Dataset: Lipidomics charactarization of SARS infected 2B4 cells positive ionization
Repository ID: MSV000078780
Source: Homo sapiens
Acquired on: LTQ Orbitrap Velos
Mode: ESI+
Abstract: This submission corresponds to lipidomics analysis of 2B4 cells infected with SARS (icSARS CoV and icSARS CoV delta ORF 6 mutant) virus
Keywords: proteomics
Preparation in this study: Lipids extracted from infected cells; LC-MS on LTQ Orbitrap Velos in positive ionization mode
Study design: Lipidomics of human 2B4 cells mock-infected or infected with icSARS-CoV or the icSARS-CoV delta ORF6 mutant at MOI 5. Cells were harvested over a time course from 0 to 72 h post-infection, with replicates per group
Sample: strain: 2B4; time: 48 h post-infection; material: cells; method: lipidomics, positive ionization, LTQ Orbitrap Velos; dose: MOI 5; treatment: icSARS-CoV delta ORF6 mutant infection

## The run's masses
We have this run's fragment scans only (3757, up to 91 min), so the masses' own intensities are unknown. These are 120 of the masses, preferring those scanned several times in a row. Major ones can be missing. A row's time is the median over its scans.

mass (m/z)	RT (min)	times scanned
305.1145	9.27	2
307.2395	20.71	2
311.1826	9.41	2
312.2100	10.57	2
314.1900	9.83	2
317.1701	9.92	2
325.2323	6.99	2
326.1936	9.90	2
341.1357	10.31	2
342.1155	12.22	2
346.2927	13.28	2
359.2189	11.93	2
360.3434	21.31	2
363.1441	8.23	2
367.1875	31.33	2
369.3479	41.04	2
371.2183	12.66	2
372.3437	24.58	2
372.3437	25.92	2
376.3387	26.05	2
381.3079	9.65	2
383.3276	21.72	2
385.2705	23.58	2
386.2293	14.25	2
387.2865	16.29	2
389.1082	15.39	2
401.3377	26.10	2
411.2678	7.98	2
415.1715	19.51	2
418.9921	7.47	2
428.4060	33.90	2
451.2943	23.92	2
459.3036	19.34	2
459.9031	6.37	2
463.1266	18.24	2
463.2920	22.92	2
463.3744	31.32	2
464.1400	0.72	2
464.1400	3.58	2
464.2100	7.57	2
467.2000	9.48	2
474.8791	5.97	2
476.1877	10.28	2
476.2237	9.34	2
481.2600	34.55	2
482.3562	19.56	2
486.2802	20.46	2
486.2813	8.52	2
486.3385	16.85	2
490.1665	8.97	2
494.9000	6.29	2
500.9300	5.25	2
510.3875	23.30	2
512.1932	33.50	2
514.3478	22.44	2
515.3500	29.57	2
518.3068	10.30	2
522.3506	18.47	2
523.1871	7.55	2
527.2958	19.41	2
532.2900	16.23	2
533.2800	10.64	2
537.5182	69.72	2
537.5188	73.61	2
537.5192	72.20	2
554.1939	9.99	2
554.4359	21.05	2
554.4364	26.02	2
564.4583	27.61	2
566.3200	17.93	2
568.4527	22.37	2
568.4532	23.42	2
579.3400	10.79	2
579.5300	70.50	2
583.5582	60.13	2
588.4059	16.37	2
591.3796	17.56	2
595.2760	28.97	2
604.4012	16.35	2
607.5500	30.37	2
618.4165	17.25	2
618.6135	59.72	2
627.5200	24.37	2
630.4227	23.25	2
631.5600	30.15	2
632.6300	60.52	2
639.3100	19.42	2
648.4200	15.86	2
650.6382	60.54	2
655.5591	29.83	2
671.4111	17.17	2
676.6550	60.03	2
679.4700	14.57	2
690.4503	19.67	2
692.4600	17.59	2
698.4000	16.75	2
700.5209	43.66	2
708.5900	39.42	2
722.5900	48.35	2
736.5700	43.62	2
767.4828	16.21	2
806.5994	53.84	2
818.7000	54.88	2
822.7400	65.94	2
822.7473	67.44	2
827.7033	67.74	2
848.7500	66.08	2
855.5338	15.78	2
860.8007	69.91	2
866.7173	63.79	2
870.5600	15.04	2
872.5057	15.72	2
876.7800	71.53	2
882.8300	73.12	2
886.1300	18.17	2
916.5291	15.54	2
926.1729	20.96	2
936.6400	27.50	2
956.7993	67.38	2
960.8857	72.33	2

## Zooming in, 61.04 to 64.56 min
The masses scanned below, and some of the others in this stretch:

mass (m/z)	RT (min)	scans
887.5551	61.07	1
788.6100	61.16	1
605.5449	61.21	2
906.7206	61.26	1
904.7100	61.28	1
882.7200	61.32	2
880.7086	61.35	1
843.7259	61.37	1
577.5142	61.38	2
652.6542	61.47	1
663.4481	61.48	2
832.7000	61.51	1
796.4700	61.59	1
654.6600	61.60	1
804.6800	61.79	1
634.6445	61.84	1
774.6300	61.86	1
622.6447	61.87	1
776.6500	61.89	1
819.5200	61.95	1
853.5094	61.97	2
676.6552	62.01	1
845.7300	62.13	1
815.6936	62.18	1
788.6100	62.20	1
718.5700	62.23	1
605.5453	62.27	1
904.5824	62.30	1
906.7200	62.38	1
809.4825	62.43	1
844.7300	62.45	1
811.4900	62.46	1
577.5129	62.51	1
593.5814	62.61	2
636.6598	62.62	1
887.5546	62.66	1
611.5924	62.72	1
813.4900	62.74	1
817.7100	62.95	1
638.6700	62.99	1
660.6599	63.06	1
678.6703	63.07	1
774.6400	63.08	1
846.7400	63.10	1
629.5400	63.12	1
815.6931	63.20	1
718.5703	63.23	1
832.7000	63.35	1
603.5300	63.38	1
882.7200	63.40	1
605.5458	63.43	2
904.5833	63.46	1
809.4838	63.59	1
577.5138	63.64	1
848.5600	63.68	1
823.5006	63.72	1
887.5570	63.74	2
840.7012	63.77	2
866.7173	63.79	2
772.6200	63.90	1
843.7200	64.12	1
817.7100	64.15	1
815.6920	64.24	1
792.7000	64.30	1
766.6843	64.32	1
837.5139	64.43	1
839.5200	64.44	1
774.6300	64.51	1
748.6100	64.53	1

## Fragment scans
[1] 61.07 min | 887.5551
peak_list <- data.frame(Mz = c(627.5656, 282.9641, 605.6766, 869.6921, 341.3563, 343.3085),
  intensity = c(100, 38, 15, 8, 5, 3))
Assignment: Likely formula C45H85O13P ([M+Na]+, ion C45H85NaO13P+). Class: Glycerophospholipids. This scan alone may not settle the call.

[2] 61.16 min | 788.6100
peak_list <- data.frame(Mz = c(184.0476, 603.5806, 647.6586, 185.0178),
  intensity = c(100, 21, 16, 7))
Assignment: Best ion formula, uncertain: C44H87NO8P+. This scan alone may not settle the call.
Peak assignments: 603.5806: C37H80O3P+

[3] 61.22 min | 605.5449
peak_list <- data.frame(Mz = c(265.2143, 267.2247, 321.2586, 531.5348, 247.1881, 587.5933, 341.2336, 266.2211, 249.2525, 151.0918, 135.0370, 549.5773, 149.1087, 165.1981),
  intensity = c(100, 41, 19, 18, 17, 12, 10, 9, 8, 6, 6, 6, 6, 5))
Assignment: Best ion formula, uncertain: C39H73O4+.
Peak assignments: 265.2143: C17H29O2+ | 247.1881: C13H27O4+

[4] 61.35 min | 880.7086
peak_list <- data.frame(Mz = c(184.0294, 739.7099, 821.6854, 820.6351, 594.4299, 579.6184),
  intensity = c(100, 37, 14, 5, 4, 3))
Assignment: Probably PC O-44:4, C52H98NO7P, as [M+H]+. This scan alone may not settle the call.

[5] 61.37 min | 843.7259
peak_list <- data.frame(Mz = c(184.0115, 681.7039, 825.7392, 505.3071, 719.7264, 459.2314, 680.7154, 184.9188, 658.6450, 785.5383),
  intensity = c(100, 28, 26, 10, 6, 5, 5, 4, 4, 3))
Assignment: Tentatively the lipid SM 44:1;O2 (C49H99N2O6P, [M+H]+). This scan alone may not settle the call.
Peak assignments: 681.7039: C45H93O3+

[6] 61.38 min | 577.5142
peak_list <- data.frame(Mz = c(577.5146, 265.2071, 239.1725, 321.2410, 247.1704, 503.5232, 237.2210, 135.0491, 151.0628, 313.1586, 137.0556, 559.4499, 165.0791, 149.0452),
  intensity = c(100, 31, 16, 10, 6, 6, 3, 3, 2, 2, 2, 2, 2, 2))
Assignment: The ion is C37H69O4+. This scan alone may not settle the call.

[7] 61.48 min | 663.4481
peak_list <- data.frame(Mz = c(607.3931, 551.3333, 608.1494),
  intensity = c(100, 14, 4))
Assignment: Likely formula C42H63O4P ([M+H]+, ion C42H64O4P+).

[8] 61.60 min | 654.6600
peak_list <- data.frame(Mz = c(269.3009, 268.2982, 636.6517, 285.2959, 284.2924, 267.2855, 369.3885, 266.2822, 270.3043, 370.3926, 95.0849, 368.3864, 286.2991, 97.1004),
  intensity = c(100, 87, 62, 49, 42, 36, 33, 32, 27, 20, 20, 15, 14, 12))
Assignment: Best ion formula, uncertain: C42H86NO3+. What was isolated is the M+2 isotope of that ion.

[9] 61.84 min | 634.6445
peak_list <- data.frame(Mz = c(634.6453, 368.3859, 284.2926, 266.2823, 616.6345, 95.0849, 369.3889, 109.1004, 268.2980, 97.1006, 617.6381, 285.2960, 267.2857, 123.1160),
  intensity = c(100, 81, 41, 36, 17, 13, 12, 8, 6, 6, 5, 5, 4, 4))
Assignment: Tentatively the lipid Cer 42:0;O2 (C42H85NO3, [M+H-H2O]+).
Peak assignments: 634.6453: C42H84NO2+ (precursor) | 616.6345: C42H82NO+ (H2O lost) | 368.3859: C24H50NO+ | 284.2926: C18H38NO+ | 268.2980: C18H38N+ | 266.2823: C18H36N+ | 123.1160: C9H15+ | 109.1004: C8H13+ | 97.1006: C7H13+ | 95.0849: C7H11+

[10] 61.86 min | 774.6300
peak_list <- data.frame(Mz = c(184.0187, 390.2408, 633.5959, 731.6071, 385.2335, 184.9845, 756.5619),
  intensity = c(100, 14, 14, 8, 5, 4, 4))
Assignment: Best ion formula, uncertain: C44H89NO7P+. This scan alone may not settle the call. Some main peaks are unassigned, so the spectrum may be mixed.

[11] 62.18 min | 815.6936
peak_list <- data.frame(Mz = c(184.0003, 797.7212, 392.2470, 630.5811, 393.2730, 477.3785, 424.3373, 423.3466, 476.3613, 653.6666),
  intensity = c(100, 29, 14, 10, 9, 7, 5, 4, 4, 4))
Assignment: The ion is C47H96N2O6P+. This scan alone may not settle the call.

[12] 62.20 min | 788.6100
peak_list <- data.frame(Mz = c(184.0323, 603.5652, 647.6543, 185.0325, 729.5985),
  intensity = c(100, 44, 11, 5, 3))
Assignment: Best ion formula, uncertain: C44H87NO8P+.

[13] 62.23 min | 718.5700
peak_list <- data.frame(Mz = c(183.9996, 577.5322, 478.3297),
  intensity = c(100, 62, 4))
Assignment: Tentatively the lipid PC O-32:1 (C40H80NO7P, [M+H]+).
Peak assignments: 183.9996: C3H7NO6P+

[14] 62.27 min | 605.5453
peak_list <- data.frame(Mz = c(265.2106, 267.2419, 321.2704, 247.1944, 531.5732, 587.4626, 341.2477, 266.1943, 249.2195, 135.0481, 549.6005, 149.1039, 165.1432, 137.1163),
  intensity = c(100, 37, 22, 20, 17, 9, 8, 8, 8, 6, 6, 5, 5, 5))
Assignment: The ion is C39H73O4+. This scan alone may not settle the call.

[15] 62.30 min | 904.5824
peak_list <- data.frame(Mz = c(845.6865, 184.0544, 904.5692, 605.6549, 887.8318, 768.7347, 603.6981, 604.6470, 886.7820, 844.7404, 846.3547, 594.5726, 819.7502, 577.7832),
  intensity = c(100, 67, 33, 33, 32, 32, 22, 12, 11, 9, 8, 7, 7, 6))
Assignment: Best ion formula, uncertain: C47H87NO13P+. Some main peaks are unassigned, so the spectrum may be mixed.

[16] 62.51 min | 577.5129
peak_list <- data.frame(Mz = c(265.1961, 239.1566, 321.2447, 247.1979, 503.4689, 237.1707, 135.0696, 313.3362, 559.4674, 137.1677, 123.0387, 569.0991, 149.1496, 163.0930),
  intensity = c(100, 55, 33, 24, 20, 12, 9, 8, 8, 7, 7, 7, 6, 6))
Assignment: The ion is C37H69O4+. This scan alone may not settle the call.

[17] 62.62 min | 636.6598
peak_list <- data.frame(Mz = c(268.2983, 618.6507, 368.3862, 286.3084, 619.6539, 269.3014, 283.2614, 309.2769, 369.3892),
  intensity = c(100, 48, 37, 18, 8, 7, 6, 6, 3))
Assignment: Tentatively N-[(2S,3R)-3-hydroxyoctadecan-2-yl]tetracosanamide, CCCCCCCCCCCCCCCCCCCCCCCC(=O)NC(C)C(O)CCCCCCCCCCCCCCC or a related isomer (C42H85NO2, [M+H]+).
Peak assignments: 618.6507: C42H84NO+ (H2O lost) | 368.3862: C24H50NO+ | 309.2769: C20H37O2+ | 286.3084: C18H40NO+ | 283.2614: C18H35O2+ | 268.2983: C18H38N+

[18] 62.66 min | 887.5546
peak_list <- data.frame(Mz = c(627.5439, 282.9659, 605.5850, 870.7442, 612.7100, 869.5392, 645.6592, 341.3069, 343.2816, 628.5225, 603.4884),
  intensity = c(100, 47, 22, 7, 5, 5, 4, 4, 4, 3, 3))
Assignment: Likely formula C45H85O13P ([M+Na]+, ion C45H85NaO13P+). Class: Glycerophospholipids. This scan alone may not settle the call.

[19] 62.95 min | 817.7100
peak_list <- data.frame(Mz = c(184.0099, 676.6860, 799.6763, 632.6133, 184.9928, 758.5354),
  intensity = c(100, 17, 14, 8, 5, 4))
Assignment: Best ion formula, uncertain: C47H98N2O6P+. This scan alone may not settle the call.

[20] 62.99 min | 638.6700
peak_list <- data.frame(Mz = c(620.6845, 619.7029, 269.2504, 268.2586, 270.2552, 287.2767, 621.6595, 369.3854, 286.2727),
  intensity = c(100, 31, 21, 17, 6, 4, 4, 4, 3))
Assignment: Reads as inorganic or metal-containing ion. This scan alone may not settle the call.

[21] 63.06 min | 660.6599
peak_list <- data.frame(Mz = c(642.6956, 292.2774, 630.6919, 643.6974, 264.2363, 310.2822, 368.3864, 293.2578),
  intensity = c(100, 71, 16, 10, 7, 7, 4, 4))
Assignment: Reads as inorganic or metal-containing ion.

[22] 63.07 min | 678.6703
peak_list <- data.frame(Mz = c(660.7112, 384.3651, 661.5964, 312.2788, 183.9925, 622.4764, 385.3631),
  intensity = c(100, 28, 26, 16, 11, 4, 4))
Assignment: Best ion formula, uncertain: C44H88NO3+. This scan alone may not settle the call.

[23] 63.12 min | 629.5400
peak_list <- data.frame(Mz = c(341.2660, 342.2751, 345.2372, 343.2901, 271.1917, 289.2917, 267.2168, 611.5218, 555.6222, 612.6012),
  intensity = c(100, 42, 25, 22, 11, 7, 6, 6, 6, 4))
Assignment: Candidate ion formulas, none certain: C36H73N2O6+ 0.26.

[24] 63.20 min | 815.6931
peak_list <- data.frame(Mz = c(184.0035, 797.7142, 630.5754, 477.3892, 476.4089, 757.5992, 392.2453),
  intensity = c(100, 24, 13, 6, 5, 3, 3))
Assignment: Best ion formula, uncertain: C47H96N2O6P+. This scan alone may not settle the call.

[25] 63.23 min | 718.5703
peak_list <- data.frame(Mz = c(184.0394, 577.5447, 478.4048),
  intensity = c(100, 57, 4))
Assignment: Best ion formula, uncertain: C40H81NO7P+. This scan alone may not settle the call.

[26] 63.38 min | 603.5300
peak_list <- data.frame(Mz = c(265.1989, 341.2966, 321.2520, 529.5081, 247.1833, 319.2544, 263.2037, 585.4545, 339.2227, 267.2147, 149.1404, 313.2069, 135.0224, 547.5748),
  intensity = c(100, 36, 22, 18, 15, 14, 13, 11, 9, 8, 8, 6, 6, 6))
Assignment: Best ion formula, uncertain: C39H71O4+.

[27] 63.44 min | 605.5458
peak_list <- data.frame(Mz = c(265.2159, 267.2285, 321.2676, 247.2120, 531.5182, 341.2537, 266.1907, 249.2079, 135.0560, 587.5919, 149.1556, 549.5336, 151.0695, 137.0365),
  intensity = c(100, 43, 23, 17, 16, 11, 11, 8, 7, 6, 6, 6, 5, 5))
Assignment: Best ion formula, uncertain: C39H73O4+. This scan alone may not settle the call.

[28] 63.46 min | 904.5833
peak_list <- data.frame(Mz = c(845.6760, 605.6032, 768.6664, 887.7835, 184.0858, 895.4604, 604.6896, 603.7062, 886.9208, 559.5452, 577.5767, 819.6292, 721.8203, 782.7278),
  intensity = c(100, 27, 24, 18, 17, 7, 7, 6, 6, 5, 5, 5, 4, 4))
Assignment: Best ion formula, uncertain: C47H87NO13P+. Some main peaks are unassigned, so the spectrum may be mixed.

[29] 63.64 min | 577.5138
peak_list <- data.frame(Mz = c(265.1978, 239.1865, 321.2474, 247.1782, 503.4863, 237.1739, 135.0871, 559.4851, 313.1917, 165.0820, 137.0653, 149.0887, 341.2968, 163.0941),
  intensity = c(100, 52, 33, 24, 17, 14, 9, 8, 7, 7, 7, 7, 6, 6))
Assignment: Best ion formula, uncertain: C37H69O4+. This scan alone may not settle the call.

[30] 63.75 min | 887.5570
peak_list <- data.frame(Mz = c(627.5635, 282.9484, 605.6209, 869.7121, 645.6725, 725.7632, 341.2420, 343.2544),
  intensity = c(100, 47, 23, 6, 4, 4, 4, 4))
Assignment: Likely formula C45H85O13P ([M+Na]+, ion C45H85NaO13P+). Class: Glycerophospholipids. This scan alone may not settle the call.
Peak assignments: 605.6209: C41H81O2+

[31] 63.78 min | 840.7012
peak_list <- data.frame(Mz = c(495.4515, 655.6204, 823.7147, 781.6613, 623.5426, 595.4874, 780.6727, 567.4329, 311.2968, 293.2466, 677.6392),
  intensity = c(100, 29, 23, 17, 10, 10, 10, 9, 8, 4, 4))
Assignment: Best ion formula, uncertain: C53H94NO6+.
Peak assignments: 781.6613: C51H89O5+ (C2H5NO lost) | 655.6204: C41H83O5+ | 595.4874: C36H67O6+ | 495.4515: C35H59O+

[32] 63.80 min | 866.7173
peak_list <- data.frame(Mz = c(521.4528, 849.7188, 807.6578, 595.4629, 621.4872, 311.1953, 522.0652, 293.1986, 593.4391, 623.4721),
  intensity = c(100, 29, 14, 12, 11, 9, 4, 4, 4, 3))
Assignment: [M+NH4]+ of TG 52:7, C55H92O6 (rule-based lipid annotation). Sum composition; the individual chains are not resolved.
Peak assignments: 521.4528: C33H61O4+

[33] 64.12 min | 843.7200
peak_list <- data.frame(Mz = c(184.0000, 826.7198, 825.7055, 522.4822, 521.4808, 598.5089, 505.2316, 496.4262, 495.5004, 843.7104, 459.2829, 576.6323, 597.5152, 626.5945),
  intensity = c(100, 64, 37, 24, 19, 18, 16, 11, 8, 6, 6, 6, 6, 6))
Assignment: Best ion formula, uncertain: C53H96NO6+. What was isolated is the M+1 isotope of that ion.

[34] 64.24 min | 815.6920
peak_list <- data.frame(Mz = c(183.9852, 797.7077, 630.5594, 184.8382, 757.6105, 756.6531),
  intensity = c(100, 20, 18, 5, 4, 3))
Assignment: Best ion formula, uncertain: C47H96N2O6P+. This scan alone may not settle the call. Some main peaks are unassigned, so the spectrum may be mixed.

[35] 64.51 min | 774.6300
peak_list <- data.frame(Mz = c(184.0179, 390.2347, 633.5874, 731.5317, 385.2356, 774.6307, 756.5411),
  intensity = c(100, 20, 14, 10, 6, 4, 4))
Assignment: Best ion formula, uncertain: C44H89NO7P+. Some main peaks are unassigned, so the spectrum may be mixed.

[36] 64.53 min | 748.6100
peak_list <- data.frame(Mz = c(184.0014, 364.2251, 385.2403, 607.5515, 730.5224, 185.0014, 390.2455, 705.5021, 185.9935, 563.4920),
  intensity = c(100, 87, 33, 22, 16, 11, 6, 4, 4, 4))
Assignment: Best ion formula, uncertain: C42H87NO7P+.

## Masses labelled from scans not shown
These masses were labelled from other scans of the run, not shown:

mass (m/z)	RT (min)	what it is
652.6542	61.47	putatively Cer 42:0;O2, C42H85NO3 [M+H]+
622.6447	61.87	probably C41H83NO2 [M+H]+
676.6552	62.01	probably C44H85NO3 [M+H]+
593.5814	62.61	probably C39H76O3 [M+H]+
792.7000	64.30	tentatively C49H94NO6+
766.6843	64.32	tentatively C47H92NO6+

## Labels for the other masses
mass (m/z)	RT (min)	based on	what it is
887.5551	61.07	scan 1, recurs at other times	probably C45H85O13P [M+Na]+ (perhaps background, or a peak's tail)
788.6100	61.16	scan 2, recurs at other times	tentatively C44H87NO8P+ (perhaps background, or a peak's tail)
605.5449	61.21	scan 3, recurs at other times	tentatively C39H73O4+ (perhaps background, or a peak's tail)
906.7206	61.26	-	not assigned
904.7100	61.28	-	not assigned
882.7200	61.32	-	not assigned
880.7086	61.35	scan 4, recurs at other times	likely PC O-44:4, C52H98NO7P [M+H]+ (perhaps background, or a peak's tail)
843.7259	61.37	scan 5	tentatively SM 44:1;O2, C49H99N2O6P [M+H]+
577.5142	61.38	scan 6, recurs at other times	probably C37H69O4+ (perhaps background, or a peak's tail)
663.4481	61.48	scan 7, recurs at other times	probably C42H63O4P [M+H]+ (perhaps background, or a peak's tail)
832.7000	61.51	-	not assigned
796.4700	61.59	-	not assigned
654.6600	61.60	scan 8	perhaps an isotope peak of C42H86NO3+
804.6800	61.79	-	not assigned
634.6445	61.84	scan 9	tentatively Cer 42:0;O2, C42H85NO3 [M+H-H2O]+
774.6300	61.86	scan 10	tentatively C44H89NO7P+ (the spectrum may be mixed)
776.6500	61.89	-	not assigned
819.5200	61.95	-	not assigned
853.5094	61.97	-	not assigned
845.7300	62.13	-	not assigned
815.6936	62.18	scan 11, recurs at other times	probably C47H96N2O6P+ (perhaps background, or a peak's tail)
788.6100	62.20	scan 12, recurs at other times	tentatively C44H87NO8P+ (perhaps background, or a peak's tail)
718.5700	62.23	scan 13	tentatively PC O-32:1, C40H80NO7P [M+H]+
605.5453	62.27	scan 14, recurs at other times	probably C39H73O4+ (perhaps background, or a peak's tail)
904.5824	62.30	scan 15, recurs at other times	tentatively C47H87NO13P+ (the spectrum may be mixed) (perhaps background, or a peak's tail)
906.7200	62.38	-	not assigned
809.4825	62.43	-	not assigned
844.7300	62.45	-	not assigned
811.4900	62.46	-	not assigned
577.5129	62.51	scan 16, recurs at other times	probably C37H69O4+ (perhaps background, or a peak's tail)
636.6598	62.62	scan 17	tentatively N-[(2S,3R)-3-hydroxyoctadecan-2-yl]tetracosanamide or an isomer, C42H85NO2 [M+H]+
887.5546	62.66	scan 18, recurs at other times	probably C45H85O13P [M+Na]+ (perhaps background, or a peak's tail)
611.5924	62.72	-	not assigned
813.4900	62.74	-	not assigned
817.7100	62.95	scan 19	tentatively C47H98N2O6P+
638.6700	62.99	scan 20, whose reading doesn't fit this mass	not assigned
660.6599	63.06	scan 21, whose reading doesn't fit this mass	not assigned
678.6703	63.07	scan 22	tentatively C44H88NO3+
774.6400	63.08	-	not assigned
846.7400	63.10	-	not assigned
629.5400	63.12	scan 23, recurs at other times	not assigned (perhaps background, or a peak's tail)
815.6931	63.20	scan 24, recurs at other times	tentatively C47H96N2O6P+ (perhaps background, or a peak's tail)
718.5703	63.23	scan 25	tentatively C40H81NO7P+
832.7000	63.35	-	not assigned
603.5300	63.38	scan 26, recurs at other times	tentatively C39H71O4+ (perhaps background, or a peak's tail)
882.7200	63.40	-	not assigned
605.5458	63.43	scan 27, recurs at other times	tentatively C39H73O4+ (perhaps background, or a peak's tail)
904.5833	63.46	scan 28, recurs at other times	tentatively C47H87NO13P+ (the spectrum may be mixed) (perhaps background, or a peak's tail)
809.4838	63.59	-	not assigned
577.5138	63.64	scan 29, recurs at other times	tentatively C37H69O4+ (perhaps background, or a peak's tail)
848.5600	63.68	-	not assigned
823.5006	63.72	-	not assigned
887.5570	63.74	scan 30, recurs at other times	probably C45H85O13P [M+Na]+ (perhaps background, or a peak's tail)
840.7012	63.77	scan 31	tentatively C53H94NO6+
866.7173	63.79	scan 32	TG 52:7, C55H92O6 [M+NH4]+
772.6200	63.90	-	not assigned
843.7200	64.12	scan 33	perhaps an isotope peak of C53H96NO6+
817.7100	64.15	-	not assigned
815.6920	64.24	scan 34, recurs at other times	tentatively C47H96N2O6P+ (the spectrum may be mixed) (perhaps background, or a peak's tail)
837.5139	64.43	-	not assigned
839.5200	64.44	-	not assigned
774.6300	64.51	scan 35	tentatively C44H89NO7P+ (the spectrum may be mixed)
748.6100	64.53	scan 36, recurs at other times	tentatively C42H87NO7P+ (perhaps background, or a peak's tail)